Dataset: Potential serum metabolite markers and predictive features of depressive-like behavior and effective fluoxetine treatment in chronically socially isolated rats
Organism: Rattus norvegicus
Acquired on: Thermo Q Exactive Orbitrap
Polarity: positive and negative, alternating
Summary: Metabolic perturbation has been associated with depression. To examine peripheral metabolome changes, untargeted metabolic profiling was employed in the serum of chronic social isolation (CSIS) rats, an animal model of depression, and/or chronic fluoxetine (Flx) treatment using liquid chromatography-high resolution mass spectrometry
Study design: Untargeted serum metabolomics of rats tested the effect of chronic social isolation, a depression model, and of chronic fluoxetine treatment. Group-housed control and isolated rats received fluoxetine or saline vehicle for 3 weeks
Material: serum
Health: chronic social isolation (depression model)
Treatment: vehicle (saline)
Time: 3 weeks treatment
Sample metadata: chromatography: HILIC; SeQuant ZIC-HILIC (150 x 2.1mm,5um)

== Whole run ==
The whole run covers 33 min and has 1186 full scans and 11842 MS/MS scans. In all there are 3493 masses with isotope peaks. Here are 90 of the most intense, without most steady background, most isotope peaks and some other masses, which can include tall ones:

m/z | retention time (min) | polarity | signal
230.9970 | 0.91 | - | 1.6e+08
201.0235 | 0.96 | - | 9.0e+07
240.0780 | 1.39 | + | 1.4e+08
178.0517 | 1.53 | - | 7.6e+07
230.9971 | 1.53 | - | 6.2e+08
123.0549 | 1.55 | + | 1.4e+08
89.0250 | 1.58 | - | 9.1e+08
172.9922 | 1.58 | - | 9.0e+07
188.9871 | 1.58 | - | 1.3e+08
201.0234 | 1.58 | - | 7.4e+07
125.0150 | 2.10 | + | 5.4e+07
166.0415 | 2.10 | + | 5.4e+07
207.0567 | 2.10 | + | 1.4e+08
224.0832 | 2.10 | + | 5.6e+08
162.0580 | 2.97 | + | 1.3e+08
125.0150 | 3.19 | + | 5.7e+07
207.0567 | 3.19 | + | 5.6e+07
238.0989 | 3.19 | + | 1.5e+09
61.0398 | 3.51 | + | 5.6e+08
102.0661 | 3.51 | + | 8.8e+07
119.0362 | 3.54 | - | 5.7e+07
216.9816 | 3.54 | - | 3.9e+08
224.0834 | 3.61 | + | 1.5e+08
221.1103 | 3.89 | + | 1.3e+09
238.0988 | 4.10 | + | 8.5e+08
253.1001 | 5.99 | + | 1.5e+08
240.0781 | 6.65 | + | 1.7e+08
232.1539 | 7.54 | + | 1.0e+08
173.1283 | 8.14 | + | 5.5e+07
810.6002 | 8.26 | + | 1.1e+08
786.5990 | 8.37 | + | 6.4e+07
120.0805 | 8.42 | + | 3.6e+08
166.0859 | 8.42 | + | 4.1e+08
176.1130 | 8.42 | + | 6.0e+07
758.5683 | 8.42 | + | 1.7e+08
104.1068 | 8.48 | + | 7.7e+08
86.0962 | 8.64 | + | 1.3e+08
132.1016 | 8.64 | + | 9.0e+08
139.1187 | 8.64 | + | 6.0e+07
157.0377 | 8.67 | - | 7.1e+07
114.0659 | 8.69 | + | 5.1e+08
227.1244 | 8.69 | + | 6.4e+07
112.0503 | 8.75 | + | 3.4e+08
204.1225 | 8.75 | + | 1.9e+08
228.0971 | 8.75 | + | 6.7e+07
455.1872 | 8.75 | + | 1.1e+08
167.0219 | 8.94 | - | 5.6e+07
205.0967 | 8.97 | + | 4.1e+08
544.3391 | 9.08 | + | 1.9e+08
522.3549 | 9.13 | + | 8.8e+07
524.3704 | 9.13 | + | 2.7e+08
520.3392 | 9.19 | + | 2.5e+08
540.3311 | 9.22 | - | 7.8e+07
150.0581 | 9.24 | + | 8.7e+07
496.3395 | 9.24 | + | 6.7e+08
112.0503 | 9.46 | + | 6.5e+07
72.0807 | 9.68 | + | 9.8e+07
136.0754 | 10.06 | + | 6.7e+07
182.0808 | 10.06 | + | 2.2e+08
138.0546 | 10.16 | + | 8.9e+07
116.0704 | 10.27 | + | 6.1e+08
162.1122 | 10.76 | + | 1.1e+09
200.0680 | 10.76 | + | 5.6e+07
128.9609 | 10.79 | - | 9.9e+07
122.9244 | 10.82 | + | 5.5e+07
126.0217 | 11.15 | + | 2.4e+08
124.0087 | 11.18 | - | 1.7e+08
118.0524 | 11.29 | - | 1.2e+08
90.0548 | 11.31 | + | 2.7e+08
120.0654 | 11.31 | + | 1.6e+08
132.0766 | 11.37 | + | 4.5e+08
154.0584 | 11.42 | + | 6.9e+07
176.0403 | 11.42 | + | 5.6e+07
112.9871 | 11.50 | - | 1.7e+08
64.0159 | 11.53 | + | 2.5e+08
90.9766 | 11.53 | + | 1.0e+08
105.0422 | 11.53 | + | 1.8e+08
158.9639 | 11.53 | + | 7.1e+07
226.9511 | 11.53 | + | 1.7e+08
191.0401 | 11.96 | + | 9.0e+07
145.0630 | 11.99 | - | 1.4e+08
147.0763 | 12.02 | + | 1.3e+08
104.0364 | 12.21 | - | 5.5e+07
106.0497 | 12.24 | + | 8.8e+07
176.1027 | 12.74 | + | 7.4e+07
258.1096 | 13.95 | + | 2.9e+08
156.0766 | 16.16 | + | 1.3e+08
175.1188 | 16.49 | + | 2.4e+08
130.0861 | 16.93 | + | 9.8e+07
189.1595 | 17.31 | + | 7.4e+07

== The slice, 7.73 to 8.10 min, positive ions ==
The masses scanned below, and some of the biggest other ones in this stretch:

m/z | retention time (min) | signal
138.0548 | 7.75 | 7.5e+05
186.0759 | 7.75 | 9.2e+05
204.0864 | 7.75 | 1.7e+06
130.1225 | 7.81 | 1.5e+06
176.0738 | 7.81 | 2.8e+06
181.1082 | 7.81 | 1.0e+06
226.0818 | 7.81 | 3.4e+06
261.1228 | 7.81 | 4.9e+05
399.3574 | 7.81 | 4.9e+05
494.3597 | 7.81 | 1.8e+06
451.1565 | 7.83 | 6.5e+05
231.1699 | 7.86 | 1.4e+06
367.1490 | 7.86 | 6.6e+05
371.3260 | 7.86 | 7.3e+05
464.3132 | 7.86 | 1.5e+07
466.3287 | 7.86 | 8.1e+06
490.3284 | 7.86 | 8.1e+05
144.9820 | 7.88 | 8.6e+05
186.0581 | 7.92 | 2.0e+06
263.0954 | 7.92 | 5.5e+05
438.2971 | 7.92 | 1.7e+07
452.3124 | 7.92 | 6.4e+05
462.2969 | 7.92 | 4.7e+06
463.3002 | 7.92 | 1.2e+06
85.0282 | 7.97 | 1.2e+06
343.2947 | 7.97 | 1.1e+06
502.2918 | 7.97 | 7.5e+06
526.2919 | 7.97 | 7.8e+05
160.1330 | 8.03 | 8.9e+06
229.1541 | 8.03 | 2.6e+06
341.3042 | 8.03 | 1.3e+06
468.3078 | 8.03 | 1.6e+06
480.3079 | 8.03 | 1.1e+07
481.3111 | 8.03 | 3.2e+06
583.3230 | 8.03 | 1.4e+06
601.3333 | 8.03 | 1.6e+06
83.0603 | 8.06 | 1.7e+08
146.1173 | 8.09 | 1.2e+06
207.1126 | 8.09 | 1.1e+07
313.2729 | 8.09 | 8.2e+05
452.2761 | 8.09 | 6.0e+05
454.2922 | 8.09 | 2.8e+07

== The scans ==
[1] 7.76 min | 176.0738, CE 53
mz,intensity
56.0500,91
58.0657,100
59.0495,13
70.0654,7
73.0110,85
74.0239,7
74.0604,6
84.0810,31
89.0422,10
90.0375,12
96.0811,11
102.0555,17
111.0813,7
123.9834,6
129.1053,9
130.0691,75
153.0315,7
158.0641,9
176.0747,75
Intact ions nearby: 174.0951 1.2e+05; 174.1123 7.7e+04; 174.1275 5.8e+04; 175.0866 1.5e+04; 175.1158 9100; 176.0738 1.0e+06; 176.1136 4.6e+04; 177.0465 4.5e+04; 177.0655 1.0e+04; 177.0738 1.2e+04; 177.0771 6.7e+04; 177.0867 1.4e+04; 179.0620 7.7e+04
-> Likely formula C7H13NO2S ([M+H]+, ion C7H14NO2S+). (p = 0.76).
Peak assignments: 56.0500: C3H6N+ | 58.0657: C3H8N+ | 59.0495: C3H7O+ | 70.0654: C4H8N+ | 73.0110: C3H5S+ | 74.0239: C2H4NO2+ | 74.0604: C3H8NO+ | 84.0810: C5H10N+ (C2H4O2S lost) | 89.0422: C4H9S+ (C3H5NO2 lost) | 90.0375: C3H8NS+ (C4H6O2 lost) | 96.0811: C6H10N+ (CH4O2S lost) | 102.0555: C4H8NO2+ (C3H6S lost) | 111.0813: C7H11O+ (H3NOS lost) | 130.0691: C6H12NS+ (CH2O2 lost) | 158.0641: C7H12NOS+ (H2O lost) | 176.0747: C7H14NO2S+ (precursor)
Structure candidates for C7H13NO2S [M+H]+, most likely first: 2,2-dimethyl-1,3-thiazinane-4-carboxylic acid, CC1(C)NC(C(=O)O)CCS1 40% | 2-ethyl-1,3-thiazinane-4-carboxylic acid, CCC1NC(C(=O)O)CCS1 20% | something else 40%

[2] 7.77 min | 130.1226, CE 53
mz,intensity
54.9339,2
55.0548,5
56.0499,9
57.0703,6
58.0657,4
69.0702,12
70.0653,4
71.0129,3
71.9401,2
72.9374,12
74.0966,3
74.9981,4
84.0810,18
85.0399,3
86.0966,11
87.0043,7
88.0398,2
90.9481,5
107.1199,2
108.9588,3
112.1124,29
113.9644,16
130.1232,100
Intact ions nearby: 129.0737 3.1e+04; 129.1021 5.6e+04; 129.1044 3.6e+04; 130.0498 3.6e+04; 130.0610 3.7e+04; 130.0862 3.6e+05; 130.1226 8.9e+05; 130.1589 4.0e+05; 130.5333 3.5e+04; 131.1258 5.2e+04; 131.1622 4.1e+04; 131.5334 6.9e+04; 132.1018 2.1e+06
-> Likely OCCN1CCCCC1 (C7H15NO, [M+H]+). (p = 0.76) The spectrum may be mixed.
Peak assignments: 55.0548: C4H7+ (C3H9NO lost) | 56.0499: C3H6N+ (C4H10O lost) | 57.0703: C4H9+ (C3H7NO lost) | 58.0657: C3H8N+ (C4H8O lost) | 69.0702: C5H9+ (C2H7NO lost) | 70.0653: C4H8N+ (C3H8O lost) | 74.0966: C4H12N+ (C3H4O lost) | 84.0810: C5H10N+ tetrahydropyridinium (piperidine type) | 86.0966: C5H12N+ (C2H4O lost) | 112.1124: C7H14N+ (H2O lost) | 130.1232: C7H16NO+ (precursor)
Structure candidates for C7H15NO [M+H]+, most likely first: OCCN1CCCCC1 76% | something else 24%

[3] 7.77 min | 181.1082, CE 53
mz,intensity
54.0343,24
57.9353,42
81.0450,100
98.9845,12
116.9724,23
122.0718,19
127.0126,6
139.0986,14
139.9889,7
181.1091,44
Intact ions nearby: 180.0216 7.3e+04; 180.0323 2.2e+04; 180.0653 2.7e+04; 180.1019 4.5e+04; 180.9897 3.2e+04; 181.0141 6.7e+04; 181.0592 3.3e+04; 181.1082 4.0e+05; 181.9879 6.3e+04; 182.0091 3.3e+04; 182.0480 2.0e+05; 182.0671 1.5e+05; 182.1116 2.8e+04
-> Tentatively N-[(4-amino-2-methylpyrimidin-5-yl)methyl]acetamide, CC(=O)NCc1cnc(C)nc1N (C8H12N4O, [M+H]+). (p = 0.68).
Peak assignments: 54.0343: C3H4N+ | 81.0450: C4H5N2+ | 122.0718: C6H8N3+ (C2H5NO lost) | 139.0986: C6H11N4+ (C2H2O lost) | 181.1091: C8H13N4O+ (precursor)
Structure candidates for C8H12N4O [M+H]+, most likely first: N-[(4-amino-2-methylpyrimidin-5-yl)methyl]acetamide, CC(=O)NCc1cnc(C)nc1N 68% | something else 32%

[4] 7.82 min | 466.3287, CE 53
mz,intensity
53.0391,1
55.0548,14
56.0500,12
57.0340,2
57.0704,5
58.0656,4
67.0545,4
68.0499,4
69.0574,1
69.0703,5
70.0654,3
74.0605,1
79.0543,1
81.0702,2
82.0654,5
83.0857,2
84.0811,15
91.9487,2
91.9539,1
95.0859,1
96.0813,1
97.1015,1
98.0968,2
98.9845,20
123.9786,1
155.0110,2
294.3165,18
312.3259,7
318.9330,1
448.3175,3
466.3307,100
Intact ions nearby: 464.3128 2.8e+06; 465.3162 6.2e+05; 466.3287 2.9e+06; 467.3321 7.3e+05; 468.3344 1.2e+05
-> Likely the lipid LPE O-18:1 (C23H48NO6P, [M+H]+). (p = 0.80).
Peak assignments: 53.0391: C4H5+ | 55.0548: C4H7+ | 56.0500: C3H6N+ | 57.0340: C3H5O+ | 57.0704: C4H9+ | 58.0656: C3H8N+ | 67.0545: C5H7+ | 68.0499: C4H6N+ | 69.0703: C5H9+ | 70.0654: C4H8N+ | 74.0605: C3H8NO+ | 79.0543: C6H7+ | 81.0702: C6H9+ | 82.0654: C5H8N+ | 83.0857: C6H11+ | 84.0811: C5H10N+ | 95.0859: C7H11+ | 96.0813: C6H10N+ | 97.1015: C7H13+ | 98.0968: C6H12N+ | 98.9845: H4O4P+ | 155.0110: C3H8O5P+ | 294.3165: C20H40N+ | 466.3307: C23H49NO6P+ (precursor)

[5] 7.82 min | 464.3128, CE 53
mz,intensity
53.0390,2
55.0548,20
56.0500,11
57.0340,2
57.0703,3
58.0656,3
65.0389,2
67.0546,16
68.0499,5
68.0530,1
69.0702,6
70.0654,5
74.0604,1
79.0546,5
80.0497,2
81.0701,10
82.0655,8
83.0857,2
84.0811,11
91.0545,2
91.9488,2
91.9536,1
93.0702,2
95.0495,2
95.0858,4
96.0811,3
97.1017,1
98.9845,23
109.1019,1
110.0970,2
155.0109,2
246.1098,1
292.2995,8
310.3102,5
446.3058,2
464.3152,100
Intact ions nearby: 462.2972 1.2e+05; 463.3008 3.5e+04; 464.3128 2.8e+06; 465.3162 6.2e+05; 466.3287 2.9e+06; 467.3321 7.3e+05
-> Tentatively the lipid LPE O-18:2 (C23H46NO6P, [M+H]+). (p = 0.67).
Peak assignments: 53.0390: C4H5+ | 55.0548: C4H7+ | 56.0500: C3H6N+ | 57.0340: C3H5O+ | 57.0703: C4H9+ | 58.0656: C3H8N+ | 65.0389: C5H5+ | 67.0546: C5H7+ | 68.0499: C4H6N+ | 69.0702: C5H9+ | 70.0654: C4H8N+ | 74.0604: C3H8NO+ | 79.0546: C6H7+ | 80.0497: C5H6N+ | 81.0701: C6H9+ | 82.0655: C5H8N+ | 83.0857: C6H11+ | 84.0811: C5H10N+ | 91.0545: C7H7+ | 93.0702: C7H9+ | 95.0495: C6H7O+ | 95.0858: C7H11+ | 96.0811: C6H10N+ | 97.1017: C7H13+ | 98.9845: H4O4P+ | 109.1019: C8H13+ | 110.0970: C7H12N+ | 155.0109: C3H8O5P+ | 446.3058: C23H45NO5P+ (H2O lost) | 464.3152: C23H47NO6P+ (precursor)

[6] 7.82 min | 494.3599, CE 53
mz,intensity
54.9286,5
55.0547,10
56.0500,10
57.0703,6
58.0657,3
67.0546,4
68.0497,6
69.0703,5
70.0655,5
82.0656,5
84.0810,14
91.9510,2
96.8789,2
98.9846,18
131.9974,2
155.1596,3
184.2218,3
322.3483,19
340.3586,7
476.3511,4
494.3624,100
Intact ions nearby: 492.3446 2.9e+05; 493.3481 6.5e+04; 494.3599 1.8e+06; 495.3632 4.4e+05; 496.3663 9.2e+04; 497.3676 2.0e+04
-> Tentative composition C25H53NO6P+. The call may need more than this one scan. (p = 0.57).
Peak assignments: 55.0547: C4H7+ | 56.0500: C3H6N+ | 57.0703: C4H9+ | 58.0657: C3H8N+ | 67.0546: C5H7+ | 68.0497: C4H6N+ | 69.0703: C5H9+ | 70.0655: C4H8N+ | 82.0656: C5H8N+ | 84.0810: C5H10N+ | 98.9846: H4O4P+ | 322.3483: C22H44N+ | 340.3586: C22H46NO+ | 476.3511: C25H51NO5P+ (H2O lost) | 494.3624: C25H53NO6P+ (precursor)

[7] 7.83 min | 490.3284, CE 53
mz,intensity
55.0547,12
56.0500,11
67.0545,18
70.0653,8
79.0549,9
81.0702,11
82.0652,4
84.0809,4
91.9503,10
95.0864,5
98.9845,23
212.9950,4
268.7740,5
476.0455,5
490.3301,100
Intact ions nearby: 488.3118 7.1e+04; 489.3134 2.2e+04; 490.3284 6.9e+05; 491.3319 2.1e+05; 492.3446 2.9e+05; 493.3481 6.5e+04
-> Candidate ion formulas, none certain: C25H49NO6P+ 0.83. Top candidate: [M+H]+ of C25H48NO6P. Assuming C25H49NO6P+: assigned ions: 98.9845 H4O4P+, 95.0864 C7H11+, 84.0809 C5H10N+, 82.0652 C5H8N+, 81.0702 C6H9+, 79.0549 C6H7+, 70.0653 C4H8N+, 67.0545 C5H7+, 56.0500 C3H6N+, 55.0547 C4H7+.

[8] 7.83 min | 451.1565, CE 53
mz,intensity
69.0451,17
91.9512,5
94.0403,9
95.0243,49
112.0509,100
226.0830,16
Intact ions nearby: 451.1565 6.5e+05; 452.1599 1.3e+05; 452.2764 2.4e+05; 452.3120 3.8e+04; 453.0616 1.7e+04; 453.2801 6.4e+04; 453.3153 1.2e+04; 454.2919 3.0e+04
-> Tentative composition C18H23N6O8+. (p = 0.84).
Peak assignments: 69.0451: C3H5N2+ | 94.0403: C4H4N3+ | 95.0243: C4H3N2O+ | 112.0509: C4H6N3O+ | 226.0830: C9H12N3O4+

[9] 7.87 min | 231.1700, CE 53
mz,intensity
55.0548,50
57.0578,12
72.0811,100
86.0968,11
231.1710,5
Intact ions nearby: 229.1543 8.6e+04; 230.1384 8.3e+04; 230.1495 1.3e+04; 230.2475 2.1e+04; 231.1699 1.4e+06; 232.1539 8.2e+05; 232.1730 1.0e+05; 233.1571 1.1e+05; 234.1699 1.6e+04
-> [M+H]+ of C11H22N2O3; a weak lead is Valylleucine, CC(C)CC(NC(=O)C(N)C(C)C)C(=O)O or something close to it. (p = 0.60).
Peak assignments: 55.0548: C4H7+ | 72.0811: C4H10N+ | 86.0968: C5H12N+ | 231.1710: C11H23N2O3+ (precursor)

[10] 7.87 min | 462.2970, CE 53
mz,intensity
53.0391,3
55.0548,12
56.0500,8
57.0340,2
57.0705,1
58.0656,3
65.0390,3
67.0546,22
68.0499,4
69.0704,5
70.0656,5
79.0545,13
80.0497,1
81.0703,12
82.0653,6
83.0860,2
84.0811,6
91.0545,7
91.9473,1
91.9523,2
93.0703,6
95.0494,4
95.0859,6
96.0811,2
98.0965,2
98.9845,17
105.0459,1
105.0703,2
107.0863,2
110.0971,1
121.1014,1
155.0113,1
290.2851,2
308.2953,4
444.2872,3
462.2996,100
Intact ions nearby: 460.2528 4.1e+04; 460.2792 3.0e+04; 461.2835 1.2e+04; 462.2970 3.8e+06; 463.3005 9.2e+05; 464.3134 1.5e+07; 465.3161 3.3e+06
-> Tentatively the lipid LPE 18:1 (C23H46NO7P, [M+H-H2O]+). Another ion of the same compound would help confirm this. (p = 0.55).
Peak assignments: 53.0391: C4H5+ | 55.0548: C4H7+ | 56.0500: C3H6N+ | 57.0340: C3H5O+ | 57.0705: C4H9+ | 58.0656: C3H8N+ | 65.0390: C5H5+ | 67.0546: C5H7+ | 68.0499: C4H6N+ | 69.0704: C5H9+ | 70.0656: C4H8N+ | 79.0545: C6H7+ | 80.0497: C5H6N+ | 81.0703: C6H9+ | 82.0653: C5H8N+ | 83.0860: C6H11+ | 84.0811: C5H10N+ | 91.0545: C7H7+ | 93.0703: C7H9+ | 95.0494: C6H7O+ | 95.0859: C7H11+ | 96.0811: C6H10N+ | 98.0965: C6H12N+ | 98.9845: H4O4P+ | 105.0703: C8H9+ | 107.0863: C8H11+ | 110.0971: C7H12N+ | 121.1014: C9H13+ | 155.0113: C3H8O5P+ | 290.2851: C20H36N+ | 308.2953: C20H38NO+ | 444.2872: C23H43NO5P+ (H2O lost) | 462.2996: C23H45NO6P+ (precursor)

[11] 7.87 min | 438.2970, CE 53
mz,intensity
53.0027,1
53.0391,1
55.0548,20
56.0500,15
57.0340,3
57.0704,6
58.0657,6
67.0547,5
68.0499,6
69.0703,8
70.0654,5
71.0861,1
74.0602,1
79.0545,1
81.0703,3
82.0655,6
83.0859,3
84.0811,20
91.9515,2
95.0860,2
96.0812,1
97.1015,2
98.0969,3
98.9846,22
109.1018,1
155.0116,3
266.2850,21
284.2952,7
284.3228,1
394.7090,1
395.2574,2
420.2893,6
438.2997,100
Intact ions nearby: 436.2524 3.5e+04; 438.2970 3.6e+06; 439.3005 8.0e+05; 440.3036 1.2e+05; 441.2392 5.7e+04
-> Tentatively the lipid LPE O-16:1 (C21H44NO6P, [M+H]+). (p = 0.80).
Peak assignments: 53.0027: C3HO+ | 53.0391: C4H5+ | 55.0548: C4H7+ | 56.0500: C3H6N+ | 57.0340: C3H5O+ | 57.0704: C4H9+ | 58.0657: C3H8N+ | 67.0547: C5H7+ | 68.0499: C4H6N+ | 69.0703: C5H9+ | 70.0654: C4H8N+ | 71.0861: C5H11+ | 74.0602: C3H8NO+ | 79.0545: C6H7+ | 81.0703: C6H9+ | 82.0655: C5H8N+ | 83.0859: C6H11+ | 84.0811: C5H10N+ | 95.0860: C7H11+ | 96.0812: C6H10N+ | 97.1015: C7H13+ | 98.0969: C6H12N+ | 98.9846: H4O4P+ | 109.1018: C8H13+ | 155.0116: C3H8O5P+ | 266.2850: C18H36N+ | 284.2952: C18H38NO+ | 395.2574: C19H40O6P+ (C2H5N lost) | 420.2893: C21H43NO5P+ (H2O lost) | 438.2997: C21H45NO6P+ (precursor)

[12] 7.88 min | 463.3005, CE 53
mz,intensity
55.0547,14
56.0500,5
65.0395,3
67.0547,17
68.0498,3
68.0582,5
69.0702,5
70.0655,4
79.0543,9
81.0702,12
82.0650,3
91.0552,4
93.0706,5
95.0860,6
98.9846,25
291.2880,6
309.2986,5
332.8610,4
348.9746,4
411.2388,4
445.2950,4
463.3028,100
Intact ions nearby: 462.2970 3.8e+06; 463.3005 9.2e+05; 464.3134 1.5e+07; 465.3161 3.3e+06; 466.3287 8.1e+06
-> Tentative composition C22H43N2O8+. Another ion of the same compound would help confirm this. (p = 0.89).
Peak assignments: 55.0547: C4H7+ | 56.0500: C3H6N+ | 65.0395: C5H5+ | 67.0547: C5H7+ | 68.0498: C4H6N+ | 69.0702: C5H9+ | 70.0655: C4H8N+ | 79.0543: C6H7+ | 81.0702: C6H9+ | 82.0650: C5H8N+ | 91.0552: C7H7+ | 93.0706: C7H9+ | 95.0860: C7H11+ | 463.3028: C22H43N2O8+ (precursor)

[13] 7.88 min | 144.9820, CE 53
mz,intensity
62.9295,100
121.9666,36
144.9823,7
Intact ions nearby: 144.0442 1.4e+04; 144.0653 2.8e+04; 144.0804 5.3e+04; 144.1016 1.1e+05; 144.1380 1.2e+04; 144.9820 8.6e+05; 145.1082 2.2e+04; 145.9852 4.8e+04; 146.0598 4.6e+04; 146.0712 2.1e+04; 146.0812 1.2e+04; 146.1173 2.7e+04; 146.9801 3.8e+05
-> Likely inorganic or metal-containing ion. (p = 0.65)

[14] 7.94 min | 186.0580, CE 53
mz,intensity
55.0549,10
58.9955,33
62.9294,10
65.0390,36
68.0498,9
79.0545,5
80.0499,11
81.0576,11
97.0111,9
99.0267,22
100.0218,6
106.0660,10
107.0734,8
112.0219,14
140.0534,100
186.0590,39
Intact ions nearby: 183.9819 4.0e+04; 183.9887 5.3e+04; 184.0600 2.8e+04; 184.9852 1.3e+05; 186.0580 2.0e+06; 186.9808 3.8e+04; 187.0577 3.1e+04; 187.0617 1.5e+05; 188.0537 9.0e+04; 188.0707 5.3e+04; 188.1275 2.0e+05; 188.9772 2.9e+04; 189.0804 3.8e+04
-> Likely formula C8H11NO2S ([M+H]+, ion C8H12NO2S+). (p = 0.99).
Peak assignments: 55.0549: C4H7+ | 58.9955: C2H3S+ | 65.0390: C5H5+ | 68.0498: C4H6N+ | 79.0545: C6H7+ | 80.0499: C5H6N+ | 97.0111: C5H5S+ (C3H7NO2 lost) | 99.0267: C5H7S+ (C3H5NO2 lost) | 100.0218: C4H6NS+ (C4H6O2 lost) | 106.0660: C7H8N+ (CH4O2S lost) | 112.0219: C5H6NS+ (C3H6O2 lost) | 140.0534: C7H10NS+ (CH2O2 lost) | 186.0590: C8H12NO2S+ (precursor)

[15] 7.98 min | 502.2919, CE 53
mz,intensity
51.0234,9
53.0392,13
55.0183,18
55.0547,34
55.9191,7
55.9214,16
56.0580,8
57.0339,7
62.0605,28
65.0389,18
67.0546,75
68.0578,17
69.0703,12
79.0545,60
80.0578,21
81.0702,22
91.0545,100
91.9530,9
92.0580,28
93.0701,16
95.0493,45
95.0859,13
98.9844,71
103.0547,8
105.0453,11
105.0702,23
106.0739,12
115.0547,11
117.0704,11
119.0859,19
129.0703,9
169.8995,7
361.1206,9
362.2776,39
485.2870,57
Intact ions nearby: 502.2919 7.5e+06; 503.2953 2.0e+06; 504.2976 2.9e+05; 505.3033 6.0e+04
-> Tentatively the lipid LPE 18:1 (C23H46NO7P, [M+Na]+). Another ion of the same compound would help confirm this. (p = 0.50).
Peak assignments: 51.0234: C4H3+ | 53.0392: C4H5+ | 55.0183: C3H3O+ | 55.0547: C4H7+ | 57.0339: C3H5O+ | 62.0605: C2H8NO+ | 65.0389: C5H5+ | 67.0546: C5H7+ | 69.0703: C5H9+ | 79.0545: C6H7+ | 81.0702: C6H9+ | 91.0545: C7H7+ | 93.0701: C7H9+ | 95.0493: C6H7O+ | 95.0859: C7H11+ | 103.0547: C8H7+ | 105.0702: C8H9+ | 115.0547: C9H7+ | 117.0704: C9H9+ | 119.0859: C9H11+ | 129.0703: C10H9+

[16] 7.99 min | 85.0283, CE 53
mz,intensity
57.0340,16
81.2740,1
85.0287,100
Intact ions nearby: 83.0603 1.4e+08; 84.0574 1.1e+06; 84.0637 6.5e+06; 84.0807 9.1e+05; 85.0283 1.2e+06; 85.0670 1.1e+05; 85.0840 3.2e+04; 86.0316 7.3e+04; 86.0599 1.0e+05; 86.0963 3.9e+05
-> The ion is C4H5O2+. This scan alone may not settle the call. (p = 0.98).
Peak assignments: 57.0340: C3H5O+ (CO lost) | 85.0287: C4H5O2+ (precursor)
Structure candidates for C4H4O2 [M+H]+, most likely first: 2(5H)-Furanone, O=C1C=CCO1 13% | 3-methylcyclopropane-1,2-dione, CC1C(=O)C1=O 5% | something else 82%

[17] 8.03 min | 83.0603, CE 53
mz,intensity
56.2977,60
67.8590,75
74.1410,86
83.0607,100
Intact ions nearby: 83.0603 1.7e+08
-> The ion is C4H7N2+. This scan alone may not settle the call. Some main peaks are unassigned, so the spectrum may be mixed.

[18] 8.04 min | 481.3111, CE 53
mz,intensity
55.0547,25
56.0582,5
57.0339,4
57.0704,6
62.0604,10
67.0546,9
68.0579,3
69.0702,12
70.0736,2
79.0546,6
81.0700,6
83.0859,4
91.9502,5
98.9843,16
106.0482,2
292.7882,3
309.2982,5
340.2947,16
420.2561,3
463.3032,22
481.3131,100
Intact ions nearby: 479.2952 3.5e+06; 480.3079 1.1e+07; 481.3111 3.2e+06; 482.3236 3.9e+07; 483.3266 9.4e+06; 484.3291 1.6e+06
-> Tentatively the lipid LPE 18:1 (C23H46NO7P, [M+H]+). What was isolated is the M+1 isotope of that ion. (p = 0.52)

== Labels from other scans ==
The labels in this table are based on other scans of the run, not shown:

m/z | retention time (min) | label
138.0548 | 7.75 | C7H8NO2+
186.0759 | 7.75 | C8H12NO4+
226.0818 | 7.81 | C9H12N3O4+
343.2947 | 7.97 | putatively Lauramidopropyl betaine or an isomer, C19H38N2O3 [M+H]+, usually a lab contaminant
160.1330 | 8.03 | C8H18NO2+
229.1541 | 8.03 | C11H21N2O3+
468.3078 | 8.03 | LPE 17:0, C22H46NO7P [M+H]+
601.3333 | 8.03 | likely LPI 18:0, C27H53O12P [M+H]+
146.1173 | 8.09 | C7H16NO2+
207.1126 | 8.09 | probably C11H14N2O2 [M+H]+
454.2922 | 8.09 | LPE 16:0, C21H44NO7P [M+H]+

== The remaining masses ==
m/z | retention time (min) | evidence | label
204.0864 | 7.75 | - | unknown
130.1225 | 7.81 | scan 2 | likely OCCN1CCCCC1, C7H15NO [M+H]+ (the spectrum may be mixed), usually a lab contaminant
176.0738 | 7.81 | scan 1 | probably C7H13NO2S [M+H]+
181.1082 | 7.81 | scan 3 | tentatively N-[(4-amino-2-methylpyrimidin-5-yl)methyl]acetamide, C8H12N4O [M+H]+
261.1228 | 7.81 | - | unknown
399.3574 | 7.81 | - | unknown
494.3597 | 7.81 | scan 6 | tentatively C25H53NO6P+
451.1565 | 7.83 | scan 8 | tentatively C18H23N6O8+
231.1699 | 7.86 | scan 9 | tentatively Valylleucine or an isomer, C11H22N2O3 [M+H]+
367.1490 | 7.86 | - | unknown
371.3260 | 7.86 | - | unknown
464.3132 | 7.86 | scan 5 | tentatively LPE O-18:2, C23H46NO6P [M+H]+
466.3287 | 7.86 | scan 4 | likely LPE O-18:1, C23H48NO6P [M+H]+
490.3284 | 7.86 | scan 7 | unknown
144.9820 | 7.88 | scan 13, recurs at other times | probably an inorganic or metal-containing ion (perhaps background, or a peak's tail)
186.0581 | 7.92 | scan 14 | probably C8H11NO2S [M+H]+
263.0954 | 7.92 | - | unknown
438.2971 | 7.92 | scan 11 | tentatively LPE O-16:1, C21H44NO6P [M+H]+
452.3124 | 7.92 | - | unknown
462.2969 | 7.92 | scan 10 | tentatively LPE 18:1, C23H46NO7P [M+H-H2O]+
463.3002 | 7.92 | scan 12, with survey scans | probably an isotope peak of 462.2969, and not the ion that its scan alone suggests
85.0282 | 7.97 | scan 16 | probably C4H5O2+
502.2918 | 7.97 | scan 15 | tentatively LPE 18:1, C23H46NO7P [M+Na]+
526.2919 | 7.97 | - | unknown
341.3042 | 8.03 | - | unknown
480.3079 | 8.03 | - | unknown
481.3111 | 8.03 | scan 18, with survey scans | probably an isotope peak of 480.3079
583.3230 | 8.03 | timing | probably [M+H-H2O]+ of the molecule that gives 601.3333 (likely LPI 18:0)
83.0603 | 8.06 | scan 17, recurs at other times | probably C4H7N2+ (the spectrum may be mixed) (perhaps background, or a peak's tail)
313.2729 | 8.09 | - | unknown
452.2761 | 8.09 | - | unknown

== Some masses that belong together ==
- At 8.03 min, 2 masses probably come from one molecule, likely LPI 18:0 (C27H53O12P): 601.3333 [M+H]+ and 583.3230 [M+H-H2O]+.